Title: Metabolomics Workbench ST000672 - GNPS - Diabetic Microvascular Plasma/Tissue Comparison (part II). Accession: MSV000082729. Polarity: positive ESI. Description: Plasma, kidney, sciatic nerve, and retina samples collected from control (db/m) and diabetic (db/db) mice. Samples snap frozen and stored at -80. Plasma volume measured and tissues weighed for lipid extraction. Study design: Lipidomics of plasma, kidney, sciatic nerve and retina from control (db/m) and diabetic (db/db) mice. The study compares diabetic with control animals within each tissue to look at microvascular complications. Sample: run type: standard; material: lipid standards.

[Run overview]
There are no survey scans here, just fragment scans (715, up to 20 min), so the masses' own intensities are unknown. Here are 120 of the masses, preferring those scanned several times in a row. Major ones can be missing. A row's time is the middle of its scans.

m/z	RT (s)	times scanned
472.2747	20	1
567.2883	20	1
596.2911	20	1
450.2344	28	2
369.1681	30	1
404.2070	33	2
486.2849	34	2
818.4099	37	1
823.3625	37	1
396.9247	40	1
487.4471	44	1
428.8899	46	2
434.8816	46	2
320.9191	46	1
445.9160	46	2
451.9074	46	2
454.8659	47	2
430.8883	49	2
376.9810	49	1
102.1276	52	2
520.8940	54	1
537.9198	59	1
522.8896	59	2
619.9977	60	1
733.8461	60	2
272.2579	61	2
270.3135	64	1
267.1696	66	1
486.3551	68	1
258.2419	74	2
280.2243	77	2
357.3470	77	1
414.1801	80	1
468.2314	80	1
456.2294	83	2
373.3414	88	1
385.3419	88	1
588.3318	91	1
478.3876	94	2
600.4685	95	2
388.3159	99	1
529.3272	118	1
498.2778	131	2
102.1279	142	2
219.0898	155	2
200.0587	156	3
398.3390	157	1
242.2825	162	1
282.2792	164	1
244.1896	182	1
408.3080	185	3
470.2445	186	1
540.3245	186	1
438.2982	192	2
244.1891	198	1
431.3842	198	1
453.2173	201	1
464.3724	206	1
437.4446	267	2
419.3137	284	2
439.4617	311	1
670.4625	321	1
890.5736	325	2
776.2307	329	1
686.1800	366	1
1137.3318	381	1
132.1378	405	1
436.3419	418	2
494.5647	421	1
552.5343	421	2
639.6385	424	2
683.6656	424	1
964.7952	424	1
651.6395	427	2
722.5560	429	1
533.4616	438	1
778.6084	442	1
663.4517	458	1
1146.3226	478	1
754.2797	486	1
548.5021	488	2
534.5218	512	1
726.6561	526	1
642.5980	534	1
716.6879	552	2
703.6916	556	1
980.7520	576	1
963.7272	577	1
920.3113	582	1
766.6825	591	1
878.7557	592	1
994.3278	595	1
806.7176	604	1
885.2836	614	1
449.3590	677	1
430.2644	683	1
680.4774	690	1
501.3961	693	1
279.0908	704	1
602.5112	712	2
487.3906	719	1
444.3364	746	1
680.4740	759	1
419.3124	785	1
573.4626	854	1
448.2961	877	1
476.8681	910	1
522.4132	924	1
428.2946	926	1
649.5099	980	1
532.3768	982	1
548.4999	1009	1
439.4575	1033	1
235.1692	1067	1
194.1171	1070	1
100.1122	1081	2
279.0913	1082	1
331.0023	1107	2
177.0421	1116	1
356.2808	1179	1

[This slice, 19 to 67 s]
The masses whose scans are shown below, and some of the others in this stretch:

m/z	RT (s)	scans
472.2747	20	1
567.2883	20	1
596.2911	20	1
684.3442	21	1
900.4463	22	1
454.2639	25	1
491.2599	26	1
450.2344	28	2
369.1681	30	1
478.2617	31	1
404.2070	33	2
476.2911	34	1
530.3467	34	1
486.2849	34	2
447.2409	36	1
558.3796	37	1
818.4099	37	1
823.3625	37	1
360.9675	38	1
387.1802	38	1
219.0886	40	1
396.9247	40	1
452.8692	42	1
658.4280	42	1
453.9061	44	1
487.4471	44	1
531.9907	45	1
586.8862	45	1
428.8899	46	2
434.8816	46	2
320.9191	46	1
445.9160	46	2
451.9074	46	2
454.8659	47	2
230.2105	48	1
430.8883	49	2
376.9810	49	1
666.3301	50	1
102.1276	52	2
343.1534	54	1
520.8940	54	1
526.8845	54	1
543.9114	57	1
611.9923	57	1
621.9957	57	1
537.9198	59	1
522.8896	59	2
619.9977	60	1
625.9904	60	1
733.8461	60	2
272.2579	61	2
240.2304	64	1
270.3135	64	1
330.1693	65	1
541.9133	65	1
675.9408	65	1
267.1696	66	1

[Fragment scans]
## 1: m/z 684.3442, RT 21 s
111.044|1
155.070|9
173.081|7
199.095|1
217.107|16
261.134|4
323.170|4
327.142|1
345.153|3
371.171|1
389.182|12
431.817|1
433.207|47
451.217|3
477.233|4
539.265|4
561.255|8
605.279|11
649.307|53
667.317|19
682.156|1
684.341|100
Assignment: Ion C30H54NO16+, likely [M+NH4]+ of C30H50O16; structure open. Class: Carboxylic acids and derivatives.
Peak formulas, by exact mass: 155.070 C8H11O3+ | 173.081 C8H13O4+ | 217.107 C10H17O5+ | 261.134 C12H21O6+ | 323.170 C14H27O8+ | 345.153 C16H25O8+ | 389.182 C18H29O9+ | 433.207 C20H33O10+ | 451.217 C20H35O11+ | 477.233 C22H37O11+ | 539.265 C24H43O13+ | 605.279 C28H45O14+ | 649.307 C30H49O15+ | 667.317 C30H51O16+ | 684.341 C30H54NO16+ precursor
Ranked candidates for C30H50O16 [M+NH4]+: O=C(O)CCCCC(=O)OCCOCCOC(=O)CCCCC(=O)OCCOCCOC(=O)CCCCC(=O)OCCOCCO (in silico) (0.20) | not listed (0.80)

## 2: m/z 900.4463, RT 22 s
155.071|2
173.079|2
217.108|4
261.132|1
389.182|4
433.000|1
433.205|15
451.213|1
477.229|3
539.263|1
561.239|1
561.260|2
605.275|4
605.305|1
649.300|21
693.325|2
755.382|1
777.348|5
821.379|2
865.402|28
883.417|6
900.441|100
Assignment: Tentative composition C40H70NO21+.
Peak formulas, by exact mass: 155.071 C8H11O3+ | 173.079 C8H13O4+ | 217.108 C10H17O5+ | 261.132 C12H21O6+ | 389.182 C18H29O9+ | 561.239 C22H41O16+ | 605.275 C28H45O14+ | 821.379 C38H61O19+ | 865.402 C40H65O20+ | 883.417 C40H67O21+ | 900.441 C40H70NO21+ precursor

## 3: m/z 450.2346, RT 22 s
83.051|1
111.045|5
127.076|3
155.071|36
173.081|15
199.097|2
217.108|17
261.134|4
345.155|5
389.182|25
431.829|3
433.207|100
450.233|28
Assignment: [M+NH4]+ of C20H32O10, probably 1,4,7,14,17,20-hexaoxacyclohexacosane-8,13,21,26-tetrone, O=C1CCCCC(=O)OCCOCCOC(=O)CCCCC(=O)OCCOCCO1. Class: Carboxylic acids and derivatives.
Peak formulas, by exact mass: 111.045 C6H7O2+ | 155.071 C8H11O3+ | 173.081 C8H13O4+ | 217.108 C10H17O5+ | 345.155 C16H25O8+ | 389.182 C18H29O9+ | 433.207 C20H33O10+ | 450.233 C20H36NO10+ precursor
Ranked candidates for C20H32O10 [M+NH4]+: 1,4,7,14,17,20-hexaoxacyclohexacosane-8,13,21,26-tetrone, O=C1CCCCC(=O)OCCOCCOC(=O)CCCCC(=O)OCCOCCO1 (0.74) | not listed (0.26)

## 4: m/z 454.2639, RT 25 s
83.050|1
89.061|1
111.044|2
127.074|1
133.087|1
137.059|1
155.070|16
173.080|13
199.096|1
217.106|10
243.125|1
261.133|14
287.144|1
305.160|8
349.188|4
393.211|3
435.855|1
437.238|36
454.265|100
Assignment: Ion C20H40NO10+, likely [M+NH4]+ of C20H36O10; structure open.
Peak formulas, by exact mass: 111.044 C6H7O2+ | 155.070 C8H11O3+ | 173.080 C8H13O4+ | 217.106 C10H17O5+ | 261.133 C12H21O6+ | 305.160 C14H25O7+ | 349.188 C16H29O8+ | 393.211 C18H33O9+ | 437.238 C20H37O10+ | 454.265 C20H40NO10+ precursor
Ranked candidates for C20H36O10 [M+NH4]+: O=C1CCCCC(=O)OCCOCCOCCOCCOCCOCCOCCO1 (in silico) (0.15) | not listed (0.85)

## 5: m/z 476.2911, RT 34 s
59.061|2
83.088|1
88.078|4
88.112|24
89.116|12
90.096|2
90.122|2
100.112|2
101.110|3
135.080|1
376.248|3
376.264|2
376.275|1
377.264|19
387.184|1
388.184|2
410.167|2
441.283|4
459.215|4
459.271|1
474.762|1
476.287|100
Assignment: Low-mass fragments fit 100.112 C6H14N+, 88.112 C5H14N+, 59.061 C2H7N2+.

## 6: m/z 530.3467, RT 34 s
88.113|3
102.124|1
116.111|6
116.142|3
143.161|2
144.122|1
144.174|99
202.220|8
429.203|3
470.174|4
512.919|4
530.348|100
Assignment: Low-mass fragments fit 144.174 C9H22N+. Tentative formulas, best first: C31H48NO6+ 0.19.

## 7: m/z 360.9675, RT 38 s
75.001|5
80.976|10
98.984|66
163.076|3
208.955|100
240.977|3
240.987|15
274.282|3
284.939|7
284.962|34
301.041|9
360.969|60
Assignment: Reads as inorganic or metal-containing ion.

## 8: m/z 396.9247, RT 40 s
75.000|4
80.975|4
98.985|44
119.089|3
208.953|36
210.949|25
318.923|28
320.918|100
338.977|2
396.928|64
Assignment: Reads as inorganic or metal-containing ion.

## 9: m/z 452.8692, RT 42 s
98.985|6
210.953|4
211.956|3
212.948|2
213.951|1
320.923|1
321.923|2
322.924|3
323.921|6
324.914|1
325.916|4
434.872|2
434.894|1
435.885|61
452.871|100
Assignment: Reads as inorganic or metal-containing ion.

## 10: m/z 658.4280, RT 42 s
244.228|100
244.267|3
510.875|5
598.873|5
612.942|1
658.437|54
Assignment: Tentative formulas, best first: C38H60NO8+ 0.09.

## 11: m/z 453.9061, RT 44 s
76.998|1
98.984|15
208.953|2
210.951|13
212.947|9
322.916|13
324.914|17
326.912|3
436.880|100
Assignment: Reads as inorganic or metal-containing ion.

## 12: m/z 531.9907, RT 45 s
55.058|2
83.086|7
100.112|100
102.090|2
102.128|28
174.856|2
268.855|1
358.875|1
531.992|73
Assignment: Low-mass fragments fit 102.128 C6H16N+, 100.112 C6H14N+, 83.086 C6H11+.

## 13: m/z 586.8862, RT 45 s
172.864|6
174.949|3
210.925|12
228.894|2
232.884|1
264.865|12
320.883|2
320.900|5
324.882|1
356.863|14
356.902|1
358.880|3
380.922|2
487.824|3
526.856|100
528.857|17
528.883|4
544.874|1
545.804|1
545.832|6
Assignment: Reads as inorganic or metal-containing ion.

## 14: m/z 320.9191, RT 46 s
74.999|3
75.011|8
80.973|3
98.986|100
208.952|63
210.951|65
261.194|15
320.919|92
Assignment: Reads as inorganic or metal-containing ion.

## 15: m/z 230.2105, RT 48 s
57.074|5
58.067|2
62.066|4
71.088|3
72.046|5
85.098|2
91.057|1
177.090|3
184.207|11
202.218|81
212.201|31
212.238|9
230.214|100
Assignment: Ion C13H28NO2+, likely [M+H]+ of C13H27NO2; structure open.
Peak formulas, by exact mass: 72.046 C3H6NO+ | 184.207 C12H26N+ | 202.218 C12H28NO+ | 212.201 C13H26NO+ | 230.214 C13H28NO2+ precursor

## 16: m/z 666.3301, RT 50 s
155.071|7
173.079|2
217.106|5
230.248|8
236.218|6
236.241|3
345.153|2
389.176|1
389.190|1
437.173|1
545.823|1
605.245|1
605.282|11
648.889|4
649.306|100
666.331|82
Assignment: Ion C30H52NO15+, likely [M+NH4]+ of C30H48O15; structure open. Class: Carboxylic acids and derivatives.
Peak formulas, by exact mass: 155.071 C8H11O3+ | 217.106 C10H17O5+ | 230.248 C14H32NO+ | 605.282 C28H45O14+ | 649.306 C30H49O15+ | 666.331 C30H52NO15+ precursor
Ranked candidates for C30H48O15 [M+NH4]+: O=C1CCCCC(=O)OCCOCCOC(=O)CCCCC(=O)OCCOCCOC(=O)CCCCC(=O)OCCOCCO1 (in silico) (0.20) | not listed (0.80)

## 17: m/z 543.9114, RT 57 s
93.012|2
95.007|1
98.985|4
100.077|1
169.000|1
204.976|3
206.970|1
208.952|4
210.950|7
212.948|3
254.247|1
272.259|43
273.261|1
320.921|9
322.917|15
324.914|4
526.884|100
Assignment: Reads as inorganic or metal-containing ion.

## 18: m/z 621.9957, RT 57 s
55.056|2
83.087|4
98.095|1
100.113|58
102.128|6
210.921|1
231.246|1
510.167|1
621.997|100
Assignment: Low-mass fragments fit 102.128 C6H16N+, 100.113 C6H14N+, 83.087 C6H11+.

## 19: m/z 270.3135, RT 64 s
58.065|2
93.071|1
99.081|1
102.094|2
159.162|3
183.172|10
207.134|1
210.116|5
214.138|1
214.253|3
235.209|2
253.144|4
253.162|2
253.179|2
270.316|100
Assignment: Precursor loses C4H8 to 214.253. Low-mass fragments fit 58.065 C3H8N+.

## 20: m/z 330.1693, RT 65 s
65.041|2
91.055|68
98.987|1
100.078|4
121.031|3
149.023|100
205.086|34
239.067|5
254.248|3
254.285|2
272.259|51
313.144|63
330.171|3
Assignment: [M+NH4]+ of C19H20O4: Benzyl butyl phthalate, CCCCOC(=O)c1ccccc1C(=O)OCc1ccccc1, or an isomer much like it. Class: Benzene and substituted derivatives.
Peak formulas, by exact mass: 91.055 C7H7+ | 149.023 C8H5O3+ | 205.086 C12H13O3+ | 313.144 C19H21O4+ | 330.171 C19H24NO4+ precursor

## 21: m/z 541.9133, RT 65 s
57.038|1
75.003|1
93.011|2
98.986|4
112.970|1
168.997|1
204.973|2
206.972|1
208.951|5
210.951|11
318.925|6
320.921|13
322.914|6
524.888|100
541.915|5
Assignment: Reads as inorganic or metal-containing ion.

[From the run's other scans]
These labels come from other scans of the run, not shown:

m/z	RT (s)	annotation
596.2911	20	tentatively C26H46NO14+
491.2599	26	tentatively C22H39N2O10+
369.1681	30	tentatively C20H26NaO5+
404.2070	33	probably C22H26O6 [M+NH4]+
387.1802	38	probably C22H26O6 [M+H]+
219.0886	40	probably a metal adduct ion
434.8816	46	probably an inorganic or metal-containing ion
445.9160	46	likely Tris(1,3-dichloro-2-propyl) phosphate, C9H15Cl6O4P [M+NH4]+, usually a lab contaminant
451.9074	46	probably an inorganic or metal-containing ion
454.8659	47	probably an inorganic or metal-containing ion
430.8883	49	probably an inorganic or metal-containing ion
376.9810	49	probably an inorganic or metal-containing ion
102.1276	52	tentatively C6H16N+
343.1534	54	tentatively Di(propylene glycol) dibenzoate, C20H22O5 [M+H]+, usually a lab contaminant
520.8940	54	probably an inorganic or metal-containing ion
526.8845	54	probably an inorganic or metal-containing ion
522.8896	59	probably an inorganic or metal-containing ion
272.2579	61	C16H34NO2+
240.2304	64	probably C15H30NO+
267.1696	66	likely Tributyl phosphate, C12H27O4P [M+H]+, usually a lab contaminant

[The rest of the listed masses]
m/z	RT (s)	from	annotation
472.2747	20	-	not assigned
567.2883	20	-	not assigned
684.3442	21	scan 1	probably C30H50O16 [M+NH4]+
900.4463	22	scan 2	tentatively C40H70NO21+
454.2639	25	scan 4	probably C20H36O10 [M+NH4]+
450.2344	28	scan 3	likely 1,4,7,14,17,20-hexaoxacyclohexacosane-8,13,21,26-tetrone, C20H32O10 [M+NH4]+, usually a lab contaminant
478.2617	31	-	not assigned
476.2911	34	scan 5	not assigned
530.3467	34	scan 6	not assigned
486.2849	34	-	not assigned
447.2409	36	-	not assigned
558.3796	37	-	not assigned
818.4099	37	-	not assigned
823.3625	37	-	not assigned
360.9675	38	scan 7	probably an inorganic or metal-containing ion
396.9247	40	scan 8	probably an inorganic or metal-containing ion
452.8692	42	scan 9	probably an inorganic or metal-containing ion
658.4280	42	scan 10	not assigned
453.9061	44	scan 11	probably an inorganic or metal-containing ion
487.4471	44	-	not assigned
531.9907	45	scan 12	not assigned
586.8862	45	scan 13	probably an inorganic or metal-containing ion
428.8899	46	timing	probably [M+H]+ of the molecule that gives 445.9160 (likely Tris(1,3-dichloro-2-propyl) phosphate), usually a lab contaminant
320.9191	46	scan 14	probably an inorganic or metal-containing ion
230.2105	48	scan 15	probably C13H27NO2 [M+H]+
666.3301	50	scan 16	probably C30H48O15 [M+NH4]+
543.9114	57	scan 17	probably an inorganic or metal-containing ion
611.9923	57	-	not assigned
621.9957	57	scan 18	not assigned
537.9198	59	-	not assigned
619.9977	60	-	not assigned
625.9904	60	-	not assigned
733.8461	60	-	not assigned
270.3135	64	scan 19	not assigned
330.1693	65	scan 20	Benzyl butyl phthalate or an isomer, C19H20O4 [M+NH4]+, usually a lab contaminant
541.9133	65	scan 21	probably an inorganic or metal-containing ion
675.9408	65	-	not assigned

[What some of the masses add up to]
- At 46 s, 2 masses probably come from one molecule, likely Tris(1,3-dichloro-2-propyl) phosphate (C9H15Cl6O4P), usually a lab contaminant: 445.9160 [M+NH4]+ and 428.8899 [M+H]+.